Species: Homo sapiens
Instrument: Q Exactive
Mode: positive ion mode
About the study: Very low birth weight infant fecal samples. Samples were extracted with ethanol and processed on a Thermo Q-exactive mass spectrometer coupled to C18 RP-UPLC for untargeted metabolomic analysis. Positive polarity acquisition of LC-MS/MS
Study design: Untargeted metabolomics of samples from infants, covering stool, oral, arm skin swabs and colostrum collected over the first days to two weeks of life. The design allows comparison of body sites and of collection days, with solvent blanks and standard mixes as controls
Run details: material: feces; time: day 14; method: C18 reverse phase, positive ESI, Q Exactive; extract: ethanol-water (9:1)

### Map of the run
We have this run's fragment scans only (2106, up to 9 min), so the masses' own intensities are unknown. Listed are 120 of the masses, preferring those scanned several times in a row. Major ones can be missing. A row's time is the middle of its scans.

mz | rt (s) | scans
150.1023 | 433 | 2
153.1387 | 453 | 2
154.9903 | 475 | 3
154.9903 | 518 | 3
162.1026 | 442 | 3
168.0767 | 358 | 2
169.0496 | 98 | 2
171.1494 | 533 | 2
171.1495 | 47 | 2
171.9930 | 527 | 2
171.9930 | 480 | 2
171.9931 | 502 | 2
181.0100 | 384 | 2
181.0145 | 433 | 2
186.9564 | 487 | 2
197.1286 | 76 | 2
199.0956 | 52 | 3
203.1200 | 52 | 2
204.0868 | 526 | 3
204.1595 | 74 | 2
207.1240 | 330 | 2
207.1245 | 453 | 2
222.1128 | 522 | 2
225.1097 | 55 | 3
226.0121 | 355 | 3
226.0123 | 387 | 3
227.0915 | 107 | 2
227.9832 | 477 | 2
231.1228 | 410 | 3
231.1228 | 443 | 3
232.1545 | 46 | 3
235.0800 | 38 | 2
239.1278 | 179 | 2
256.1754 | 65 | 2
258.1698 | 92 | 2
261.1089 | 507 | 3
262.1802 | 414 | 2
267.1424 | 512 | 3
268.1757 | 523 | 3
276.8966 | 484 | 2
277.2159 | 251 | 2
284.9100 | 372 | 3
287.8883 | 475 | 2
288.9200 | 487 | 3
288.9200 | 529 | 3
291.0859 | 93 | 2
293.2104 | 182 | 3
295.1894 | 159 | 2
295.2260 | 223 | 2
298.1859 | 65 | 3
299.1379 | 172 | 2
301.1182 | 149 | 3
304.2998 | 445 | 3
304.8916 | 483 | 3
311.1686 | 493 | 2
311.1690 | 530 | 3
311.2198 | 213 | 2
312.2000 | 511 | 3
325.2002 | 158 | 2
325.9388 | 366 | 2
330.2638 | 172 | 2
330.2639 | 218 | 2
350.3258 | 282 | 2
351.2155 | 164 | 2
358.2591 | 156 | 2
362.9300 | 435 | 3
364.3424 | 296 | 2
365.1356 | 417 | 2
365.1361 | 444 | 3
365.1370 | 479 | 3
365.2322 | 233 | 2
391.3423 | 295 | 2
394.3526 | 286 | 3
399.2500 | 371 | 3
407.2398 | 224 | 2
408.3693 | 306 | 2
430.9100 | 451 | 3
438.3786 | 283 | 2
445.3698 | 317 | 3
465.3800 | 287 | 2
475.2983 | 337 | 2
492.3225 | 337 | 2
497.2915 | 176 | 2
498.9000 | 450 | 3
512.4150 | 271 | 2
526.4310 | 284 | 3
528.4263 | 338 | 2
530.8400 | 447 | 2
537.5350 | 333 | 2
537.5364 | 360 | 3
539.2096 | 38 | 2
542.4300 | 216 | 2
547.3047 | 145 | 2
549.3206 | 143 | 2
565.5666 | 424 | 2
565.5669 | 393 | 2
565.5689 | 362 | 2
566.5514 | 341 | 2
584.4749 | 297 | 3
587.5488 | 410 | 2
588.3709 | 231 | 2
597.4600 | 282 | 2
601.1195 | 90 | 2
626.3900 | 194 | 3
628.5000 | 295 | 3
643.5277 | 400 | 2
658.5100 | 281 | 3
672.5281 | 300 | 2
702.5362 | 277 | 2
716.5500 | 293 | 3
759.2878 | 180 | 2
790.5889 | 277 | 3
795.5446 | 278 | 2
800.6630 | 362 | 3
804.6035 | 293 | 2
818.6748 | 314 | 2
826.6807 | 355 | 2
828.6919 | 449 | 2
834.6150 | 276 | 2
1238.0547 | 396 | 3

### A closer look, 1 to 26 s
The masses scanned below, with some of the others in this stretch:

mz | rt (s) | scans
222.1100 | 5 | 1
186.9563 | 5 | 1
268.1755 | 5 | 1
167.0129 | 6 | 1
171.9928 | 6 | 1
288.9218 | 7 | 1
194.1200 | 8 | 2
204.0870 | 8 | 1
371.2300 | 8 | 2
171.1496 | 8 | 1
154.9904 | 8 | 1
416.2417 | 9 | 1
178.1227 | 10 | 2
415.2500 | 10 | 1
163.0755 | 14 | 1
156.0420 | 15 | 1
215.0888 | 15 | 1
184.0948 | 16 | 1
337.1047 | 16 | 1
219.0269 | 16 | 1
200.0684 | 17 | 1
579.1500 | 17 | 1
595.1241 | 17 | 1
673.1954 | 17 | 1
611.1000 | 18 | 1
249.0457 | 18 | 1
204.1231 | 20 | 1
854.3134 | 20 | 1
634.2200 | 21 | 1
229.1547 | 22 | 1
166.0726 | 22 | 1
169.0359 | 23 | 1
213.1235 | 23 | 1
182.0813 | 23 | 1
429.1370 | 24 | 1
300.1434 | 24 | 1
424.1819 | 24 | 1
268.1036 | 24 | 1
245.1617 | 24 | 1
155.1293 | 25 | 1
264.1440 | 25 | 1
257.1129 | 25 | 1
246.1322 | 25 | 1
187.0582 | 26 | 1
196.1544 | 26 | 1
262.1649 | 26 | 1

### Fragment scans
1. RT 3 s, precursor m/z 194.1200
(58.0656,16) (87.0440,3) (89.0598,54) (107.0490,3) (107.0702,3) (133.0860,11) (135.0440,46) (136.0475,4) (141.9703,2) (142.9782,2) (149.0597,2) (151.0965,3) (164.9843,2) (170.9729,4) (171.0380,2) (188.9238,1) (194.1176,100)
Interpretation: Ion C11H16NO2+, likely [M+H]+ of C11H15NO2; structure open.
Annotated peaks: 58.0656 = C3H8N+; 87.0440 = C4H7O2+; 107.0490 = C7H7O+; 135.0440 = C8H7O2+; 194.1176 = C11H16NO2+ precursor
Ranked candidates for C11H15NO2 [M+H]+: Butyl 4-aminobenzoate, CCCCOC(=O)c1ccc(N)cc1 0.20; pentyl pyridine-4-carboxylate, CCCCCOC(=O)c1ccncc1 0.04; other 0.76

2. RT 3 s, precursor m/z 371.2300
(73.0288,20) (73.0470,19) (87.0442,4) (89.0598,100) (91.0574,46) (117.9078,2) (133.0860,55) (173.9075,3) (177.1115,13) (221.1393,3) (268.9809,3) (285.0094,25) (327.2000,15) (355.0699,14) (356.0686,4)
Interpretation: [M+H]+ of C16H34O9; best candidate, uncertain: Octaethylene glycol, OCCOCCOCCOCCOCCOCCOCCOCCO.
Annotated peaks: 73.0288 = C3H5O2+; 89.0598 = C4H9O2+; 133.0860 = C6H13O3+; 177.1115 = C8H17O4+; 327.2000 = C14H31O8+
Ranked candidates for C16H34O9 [M+H]+: Octaethylene glycol, OCCOCCOCCOCCOCCOCCOCCOCCO 0.51; other 0.49

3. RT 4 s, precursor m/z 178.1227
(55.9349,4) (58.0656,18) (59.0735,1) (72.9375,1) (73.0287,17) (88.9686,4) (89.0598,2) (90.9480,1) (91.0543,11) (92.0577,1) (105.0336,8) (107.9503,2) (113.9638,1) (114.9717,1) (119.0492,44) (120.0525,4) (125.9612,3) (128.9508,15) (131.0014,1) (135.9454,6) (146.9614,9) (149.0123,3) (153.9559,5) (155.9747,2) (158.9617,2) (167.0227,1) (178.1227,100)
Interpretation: Tentatively trimethyl(phenacyl)azanium, C[N+](C)(C)CC(=O)c1ccccc1 or a related isomer (C11H16NO, [M]+).
Annotated peaks: 58.0656 = C3H8N+; 91.0543 = C7H7+; 105.0336 = C7H5O+; 119.0492 = C8H7O+; 178.1227 = C11H16NO+ precursor
Ranked candidates for C11H16NO [M]+: trimethyl(phenacyl)azanium, C[N+](C)(C)CC(=O)c1ccccc1 0.20; other 0.80

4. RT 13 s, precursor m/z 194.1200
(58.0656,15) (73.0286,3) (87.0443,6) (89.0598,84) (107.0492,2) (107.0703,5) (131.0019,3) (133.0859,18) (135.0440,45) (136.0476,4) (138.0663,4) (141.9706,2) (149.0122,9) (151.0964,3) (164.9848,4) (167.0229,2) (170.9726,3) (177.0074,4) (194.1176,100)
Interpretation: Ion C11H16NO2+, likely [M+H]+ of C11H15NO2; structure open.
Annotated peaks: 58.0656 = C3H8N+; 87.0443 = C4H7O2+; 135.0440 = C8H7O2+; 194.1176 = C11H16NO2+ precursor

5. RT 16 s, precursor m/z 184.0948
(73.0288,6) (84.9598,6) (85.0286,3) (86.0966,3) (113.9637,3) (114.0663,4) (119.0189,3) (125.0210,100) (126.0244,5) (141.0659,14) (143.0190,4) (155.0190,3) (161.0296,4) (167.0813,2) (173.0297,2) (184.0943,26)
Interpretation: Likely Carnitine, C[N+](C)(C)CC(O)CC(=O)O (C7H15NO3, [M+Na]+). A better scan would help confirm this.
Annotated peaks: 73.0288 = C3H5O2+; 125.0210 = C4H6NaO3+; 184.0943 = C7H15NNaO3+ precursor
Ranked candidates for C7H16NO3 [M+Na]+: Carnitine, C[N+](C)(C)CC(O)CC(=O)O 0.72; other 0.28

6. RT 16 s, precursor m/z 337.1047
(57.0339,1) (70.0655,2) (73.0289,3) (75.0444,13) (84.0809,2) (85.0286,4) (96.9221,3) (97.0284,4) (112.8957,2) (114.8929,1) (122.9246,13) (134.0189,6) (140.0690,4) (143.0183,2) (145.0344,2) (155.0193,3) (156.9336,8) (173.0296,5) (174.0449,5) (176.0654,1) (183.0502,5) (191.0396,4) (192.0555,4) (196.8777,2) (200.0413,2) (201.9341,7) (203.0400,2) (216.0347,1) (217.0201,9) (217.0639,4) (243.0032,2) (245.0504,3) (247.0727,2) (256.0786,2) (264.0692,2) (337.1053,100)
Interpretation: Low-mass fragments fit 85.0286 C4H5O2+, 84.0809 C5H10N+, 75.0444 C3H7O2+, 73.0289 C3H5O2+, 70.0655 C4H8N+, 57.0339 C3H5O+.

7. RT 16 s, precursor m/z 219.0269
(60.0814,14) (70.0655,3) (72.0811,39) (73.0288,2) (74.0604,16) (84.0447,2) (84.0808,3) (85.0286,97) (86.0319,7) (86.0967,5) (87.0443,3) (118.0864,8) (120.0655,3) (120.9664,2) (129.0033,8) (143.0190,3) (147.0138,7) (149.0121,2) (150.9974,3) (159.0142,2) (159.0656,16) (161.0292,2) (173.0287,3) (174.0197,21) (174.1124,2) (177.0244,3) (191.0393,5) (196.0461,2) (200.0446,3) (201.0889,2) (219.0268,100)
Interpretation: Ion formula probably C6H12KO6+. A better scan would help confirm this.

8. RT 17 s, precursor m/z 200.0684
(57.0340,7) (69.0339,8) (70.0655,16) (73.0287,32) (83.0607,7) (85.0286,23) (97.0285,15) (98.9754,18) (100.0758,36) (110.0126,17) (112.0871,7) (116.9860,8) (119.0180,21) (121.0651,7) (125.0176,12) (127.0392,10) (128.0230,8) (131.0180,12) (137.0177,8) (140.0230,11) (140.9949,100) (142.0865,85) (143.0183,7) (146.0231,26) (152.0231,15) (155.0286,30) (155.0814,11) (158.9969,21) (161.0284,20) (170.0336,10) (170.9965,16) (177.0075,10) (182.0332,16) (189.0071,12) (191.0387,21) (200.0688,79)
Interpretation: Elutes with scan 5, and the two masses fit one molecule, C7H15NO3, as [M+Na]+ there and [M+K]+ here. That would make the ion C7H15KNO3+.
Annotated peaks: 57.0340 = C3H5O+; 69.0339 = C4H5O+; 70.0655 = C4H8N+; 73.0287 = C3H5O2+; 85.0286 = C4H5O2+; 97.0285 = C5H5O2+; 100.0758 = C5H10NO+; 140.9949 = C4H6KO3+; 142.0865 = C7H12NO2+; 200.0688 = C7H15KNO3+ precursor

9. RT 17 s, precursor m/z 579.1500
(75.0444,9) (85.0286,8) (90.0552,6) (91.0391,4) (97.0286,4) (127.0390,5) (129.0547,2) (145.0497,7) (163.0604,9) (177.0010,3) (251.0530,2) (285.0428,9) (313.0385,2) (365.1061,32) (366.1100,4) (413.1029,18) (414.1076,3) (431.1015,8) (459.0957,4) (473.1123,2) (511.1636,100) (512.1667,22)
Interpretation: Low-mass fragments fit 90.0552 C3H8NO2+, 85.0286 C4H5O2+, 75.0444 C3H7O2+.

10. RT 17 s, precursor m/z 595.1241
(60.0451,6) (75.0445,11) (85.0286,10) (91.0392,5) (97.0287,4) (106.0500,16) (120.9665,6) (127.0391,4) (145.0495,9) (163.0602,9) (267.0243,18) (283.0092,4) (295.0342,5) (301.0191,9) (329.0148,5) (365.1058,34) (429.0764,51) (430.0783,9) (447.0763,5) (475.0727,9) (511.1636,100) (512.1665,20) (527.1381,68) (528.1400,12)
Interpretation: Low-mass fragments fit 106.0500 C3H8NO3+, 91.0392 C3H7O3+, 85.0286 C4H5O2+, 75.0445 C3H7O2+, 60.0451 C2H6NO+.

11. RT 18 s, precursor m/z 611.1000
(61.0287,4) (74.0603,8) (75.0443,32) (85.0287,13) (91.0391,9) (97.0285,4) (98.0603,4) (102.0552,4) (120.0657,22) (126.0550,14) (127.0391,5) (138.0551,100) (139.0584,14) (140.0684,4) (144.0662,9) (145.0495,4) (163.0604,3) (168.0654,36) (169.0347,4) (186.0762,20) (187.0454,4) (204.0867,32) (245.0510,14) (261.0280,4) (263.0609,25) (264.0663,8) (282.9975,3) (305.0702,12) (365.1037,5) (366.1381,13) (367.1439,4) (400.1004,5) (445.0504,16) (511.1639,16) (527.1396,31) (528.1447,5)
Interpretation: Low-mass fragments fit 144.0662 C6H10NO3+, 120.0657 C4H10NO3+, 91.0391 C3H7O3+, 85.0287 C4H5O2+, 75.0443 C3H7O2+, 74.0603 C3H8NO+.

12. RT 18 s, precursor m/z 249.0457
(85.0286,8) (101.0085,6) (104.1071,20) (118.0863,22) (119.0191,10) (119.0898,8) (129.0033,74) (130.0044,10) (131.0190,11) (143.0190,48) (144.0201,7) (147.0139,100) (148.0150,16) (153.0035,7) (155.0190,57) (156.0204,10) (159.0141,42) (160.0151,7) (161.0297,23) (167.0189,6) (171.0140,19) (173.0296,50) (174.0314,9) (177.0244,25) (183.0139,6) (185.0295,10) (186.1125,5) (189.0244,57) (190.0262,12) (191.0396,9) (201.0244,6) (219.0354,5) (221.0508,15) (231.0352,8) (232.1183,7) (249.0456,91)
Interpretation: Mass differences fit CO to 221.0508, C2H4O2 to 189.0244. Tentative formulas, best first: C6H9N4O7+ 0.13.

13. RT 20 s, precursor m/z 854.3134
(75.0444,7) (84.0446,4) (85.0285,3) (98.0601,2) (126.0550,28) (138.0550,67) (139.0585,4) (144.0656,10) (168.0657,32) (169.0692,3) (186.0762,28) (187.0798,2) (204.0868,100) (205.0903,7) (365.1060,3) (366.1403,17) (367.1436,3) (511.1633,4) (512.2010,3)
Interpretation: Ion C32H56NO25+, likely [M+H]+ of C32H55NO25; structure open. Likely class: Organooxygen compounds.
Annotated peaks: 75.0444 = C3H7O2+; 84.0446 = C4H6NO+; 126.0550 = C6H8NO2+; 138.0550 = C7H8NO2+; 144.0656 = C6H10NO3+; 168.0657 = C8H10NO3+; 186.0762 = C8H12NO4+; 204.0868 = C8H14NO5+; 366.1403 = C14H24NO10+
Ranked candidates for C32H55NO25 [M+H]+: CC(=O)NC1C(OC2C(O)C(CO)OC(OC3C(CO)OC(O)C(O)C3O)C2O)OC(CO)C(OC2OC(C)C(O)C(O)C2O)C1OC1OC(CO)C(O)C(O)C1O 0.05; Glycan LNFP III, CC(=O)NC1C(OC2C(O)C(CO)OC(OC3C(CO)OC(O)C(O)C3O)C2O)OC(CO)C(OC2OC(CO)C(O)C(O)C2O)C1OC1OC(C)C(O)C(O)C1O 0.05; CC(=O)NC1C(OC2C(CO)OC(OC3C(CO)OC(O)C(O)C3O)C(O)C2O)OC(CO)C(OC2OC(CO)C(O)C(O)C2O)C1OC1OC(C)C(O)C(O)C1O 0.04; Lacto-N-fucopentaose-2, CC(=O)NC1C(OC2C(O)C(CO)OC(OC(C(O)CO)C(O)C(O)C=O)C2O)OC(CO)C(OC2OC(C)C(O)C(O)C2O)C1OC1OC(CO)C(O)C(O)C1O 0.04; other 0.82

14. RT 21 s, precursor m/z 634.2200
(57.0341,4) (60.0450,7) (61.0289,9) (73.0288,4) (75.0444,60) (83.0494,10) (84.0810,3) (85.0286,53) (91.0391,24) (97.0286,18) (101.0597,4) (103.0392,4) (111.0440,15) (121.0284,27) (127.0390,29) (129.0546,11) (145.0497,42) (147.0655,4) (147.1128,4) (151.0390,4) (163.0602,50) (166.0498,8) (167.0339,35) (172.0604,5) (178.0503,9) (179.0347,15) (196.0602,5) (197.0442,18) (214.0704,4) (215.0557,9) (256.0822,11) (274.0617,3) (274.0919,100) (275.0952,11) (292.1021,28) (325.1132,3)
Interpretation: Ion C23H40NO19+, likely [M+H]+ of C23H39NO19; structure open.
Annotated peaks: 57.0341 = C3H5O+; 60.0450 = C2H6NO+; 61.0289 = C2H5O2+; 75.0444 = C3H7O2+; 83.0494 = C5H7O+; 85.0286 = C4H5O2+; 91.0391 = C3H7O3+; 97.0286 = C5H5O2+; 101.0597 = C5H9O2+; 111.0440 = C6H7O2+; 121.0284 = C7H5O2+; 127.0390 = C6H7O3+; 129.0546 = C6H9O3+; 145.0497 = C6H9O4+; 151.0390 = C8H7O3+; 163.0602 = C6H11O5+; 166.0498 = C8H8NO3+; 167.0339 = C8H7O4+; 172.0604 = C7H10NO4+; 178.0503 = C9H8NO3+; 179.0347 = C9H7O4+; 196.0602 = C9H10NO4+; 197.0442 = C9H9O5+; 214.0704 = C9H12NO5+; 215.0557 = C9H11O6+; 256.0822 = C11H14NO6+; 274.0919 = C11H16NO7+; 292.1021 = C11H18NO8+

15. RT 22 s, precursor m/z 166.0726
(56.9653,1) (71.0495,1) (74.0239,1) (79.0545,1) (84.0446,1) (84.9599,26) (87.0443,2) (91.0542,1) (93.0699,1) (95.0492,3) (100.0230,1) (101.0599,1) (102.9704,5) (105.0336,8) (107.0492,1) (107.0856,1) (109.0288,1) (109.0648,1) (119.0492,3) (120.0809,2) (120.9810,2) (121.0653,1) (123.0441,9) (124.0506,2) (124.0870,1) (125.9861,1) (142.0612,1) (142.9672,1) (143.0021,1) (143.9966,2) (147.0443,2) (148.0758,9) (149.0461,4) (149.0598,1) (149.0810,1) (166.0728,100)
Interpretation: Ion formula probably C6H8N5O+. The call may need more than this one scan.

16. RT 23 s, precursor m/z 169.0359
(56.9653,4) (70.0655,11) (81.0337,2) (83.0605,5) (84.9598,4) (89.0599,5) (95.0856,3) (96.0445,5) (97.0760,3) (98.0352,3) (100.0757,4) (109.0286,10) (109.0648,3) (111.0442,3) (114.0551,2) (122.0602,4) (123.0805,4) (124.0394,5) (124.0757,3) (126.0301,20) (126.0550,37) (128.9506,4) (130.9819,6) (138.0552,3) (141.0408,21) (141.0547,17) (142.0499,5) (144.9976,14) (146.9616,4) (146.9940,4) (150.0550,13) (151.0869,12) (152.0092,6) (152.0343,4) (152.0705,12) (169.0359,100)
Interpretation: Ion formula probably C5H5N4O3+.

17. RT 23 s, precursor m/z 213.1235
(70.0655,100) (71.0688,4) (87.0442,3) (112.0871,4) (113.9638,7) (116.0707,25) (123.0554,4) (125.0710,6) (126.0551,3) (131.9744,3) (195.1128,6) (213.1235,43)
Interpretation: Likely Pro-Pro, O=C(O)C1CCCN1C(=O)C1CCCN1 or a close isomer (C10H16N2O3, [M+H]+). Likely class: Carboxylic acids and derivatives.
Annotated peaks: 70.0655 = C4H8N+; 116.0707 = C5H10NO2+; 123.0554 = C6H7N2O+; 125.0710 = C6H9N2O+; 195.1128 = C10H15N2O2+; 213.1235 = C10H17N2O3+ precursor

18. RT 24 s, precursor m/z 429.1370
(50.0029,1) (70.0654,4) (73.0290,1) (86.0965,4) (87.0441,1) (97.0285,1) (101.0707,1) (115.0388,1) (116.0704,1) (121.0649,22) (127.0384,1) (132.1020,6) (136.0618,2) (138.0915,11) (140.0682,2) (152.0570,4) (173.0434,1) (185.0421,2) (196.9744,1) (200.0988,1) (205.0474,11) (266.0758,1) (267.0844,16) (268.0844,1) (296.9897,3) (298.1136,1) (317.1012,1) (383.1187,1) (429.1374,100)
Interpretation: Mass differences fit C6H10O5 to 267.0844. Low-mass fragments fit 86.0965 C5H12N+, 70.0654 C4H8N+.

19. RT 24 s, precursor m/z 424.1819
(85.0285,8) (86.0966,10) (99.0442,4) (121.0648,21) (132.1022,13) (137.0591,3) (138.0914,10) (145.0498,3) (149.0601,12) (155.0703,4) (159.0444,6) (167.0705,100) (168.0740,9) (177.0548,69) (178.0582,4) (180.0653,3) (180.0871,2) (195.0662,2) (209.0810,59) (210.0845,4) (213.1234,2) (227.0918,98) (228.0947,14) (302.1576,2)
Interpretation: Ion C17H30NO11+, likely [M+NH4]+ of C17H26O11; structure open.
Annotated peaks: 85.0285 = C4H5O2+; 121.0648 = C8H9O+; 149.0601 = C9H9O2+; 159.0444 = C10H7O2+; 167.0705 = C9H11O3+; 177.0548 = C10H9O3+; 209.0810 = C11H13O4+; 227.0918 = C11H15O5+
Ranked candidates for C17H26O11 [M+NH4]+: COc1cc(C(O)C(O)CO)cc(OC)c1OC1OC(CO)C(O)C(O)C1O 0.15; COc1cc(C(O)C(CO)OC2OC(CO)C(O)C(O)C2O)cc(OC)c1O 0.13; COc1cc(C(OC2OC(CO)C(O)C(O)C2O)C(O)CO)cc(OC)c1O 0.12; COc1cc(C(O)C(O)COC2OC(CO)C(O)C(O)C2O)cc(OC)c1O 0.03; other 0.57

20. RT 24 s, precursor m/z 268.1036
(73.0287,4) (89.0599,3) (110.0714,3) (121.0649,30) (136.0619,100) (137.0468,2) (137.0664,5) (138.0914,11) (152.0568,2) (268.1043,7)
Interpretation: Tentatively Adenosine, Nc1ncnc2c1ncn2C1OC(CO)C(O)C1O or a related isomer (C10H13N5O4, [M+H]+).
Annotated peaks: 73.0287 = C3H5O2+; 136.0619 = C5H6N5+; 138.0914 = C8H12NO+; 268.1043 = C10H14N5O4+ precursor
Ranked candidates for C10H13N5O4 [M+H]+: Adenosine, Nc1ncnc2c1ncn2C1OC(CO)C(O)C1O 0.32; other 0.68

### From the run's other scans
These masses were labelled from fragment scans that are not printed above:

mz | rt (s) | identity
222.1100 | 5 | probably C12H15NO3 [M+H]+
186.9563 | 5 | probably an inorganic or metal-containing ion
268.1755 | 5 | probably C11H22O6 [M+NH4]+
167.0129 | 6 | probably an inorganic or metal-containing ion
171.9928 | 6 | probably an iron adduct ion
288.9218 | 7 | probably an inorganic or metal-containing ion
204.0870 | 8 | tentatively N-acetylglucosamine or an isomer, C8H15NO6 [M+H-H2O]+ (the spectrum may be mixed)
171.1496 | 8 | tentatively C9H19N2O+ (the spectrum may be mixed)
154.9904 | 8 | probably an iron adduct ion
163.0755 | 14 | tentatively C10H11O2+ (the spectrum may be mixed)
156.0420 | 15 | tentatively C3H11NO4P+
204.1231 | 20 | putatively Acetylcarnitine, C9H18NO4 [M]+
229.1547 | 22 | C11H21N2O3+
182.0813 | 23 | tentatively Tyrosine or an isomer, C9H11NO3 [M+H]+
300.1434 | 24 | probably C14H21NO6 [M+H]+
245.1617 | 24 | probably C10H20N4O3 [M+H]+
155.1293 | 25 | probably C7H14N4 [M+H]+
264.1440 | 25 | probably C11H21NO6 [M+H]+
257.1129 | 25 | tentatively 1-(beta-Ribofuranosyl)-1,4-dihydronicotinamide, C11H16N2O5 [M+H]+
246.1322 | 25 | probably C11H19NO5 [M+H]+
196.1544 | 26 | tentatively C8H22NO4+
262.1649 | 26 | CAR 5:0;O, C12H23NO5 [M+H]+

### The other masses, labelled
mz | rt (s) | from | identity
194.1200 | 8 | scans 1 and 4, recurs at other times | probably C11H15NO2 [M+H]+ (perhaps background, or a peak's tail)
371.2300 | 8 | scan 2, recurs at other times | tentatively Octaethylene glycol, C16H34O9 [M+H]+, usually a lab contaminant (perhaps background, or a peak's tail)
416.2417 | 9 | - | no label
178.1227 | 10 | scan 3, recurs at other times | tentatively trimethyl(phenacyl)azanium or an isomer, C11H16NO [M]+ (perhaps background, or a peak's tail)
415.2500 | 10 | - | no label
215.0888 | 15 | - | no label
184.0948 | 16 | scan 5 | likely Carnitine, C7H15NO3 [M+Na]+
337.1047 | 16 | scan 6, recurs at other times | no label (perhaps background, or a peak's tail)
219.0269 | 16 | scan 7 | tentatively C6H12KO6+
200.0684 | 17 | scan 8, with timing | probably [M+K]+ of the molecule that gives 184.0948 (likely Carnitine)
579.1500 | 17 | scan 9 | no label
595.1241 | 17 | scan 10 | no label
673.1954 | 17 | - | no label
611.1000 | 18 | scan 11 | no label
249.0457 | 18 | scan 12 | no label
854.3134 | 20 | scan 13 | probably C32H55NO25 [M+H]+
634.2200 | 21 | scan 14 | probably C23H39NO19 [M+H]+
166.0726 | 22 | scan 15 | tentatively C6H8N5O+
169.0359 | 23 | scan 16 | tentatively C5H5N4O3+
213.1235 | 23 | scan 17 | likely Pro-Pro or an isomer, C10H16N2O3 [M+H]+
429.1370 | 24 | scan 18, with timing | probably [M+Na]+ of the molecule that gives 424.1819 (C17H26O11)
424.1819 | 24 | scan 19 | probably C17H26O11 [M+NH4]+
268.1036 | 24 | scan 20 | tentatively Adenosine or an isomer, C10H13N5O4 [M+H]+
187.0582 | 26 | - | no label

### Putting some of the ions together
- At 16 s, 2 masses probably come from one molecule, likely Carnitine (C7H15NO3): 184.0948 [M+Na]+ and 200.0684 [M+K]+.
- At 24 s, 2 masses probably come from one molecule, C17H26O11: 424.1819 [M+NH4]+ and 429.1370 [M+Na]+.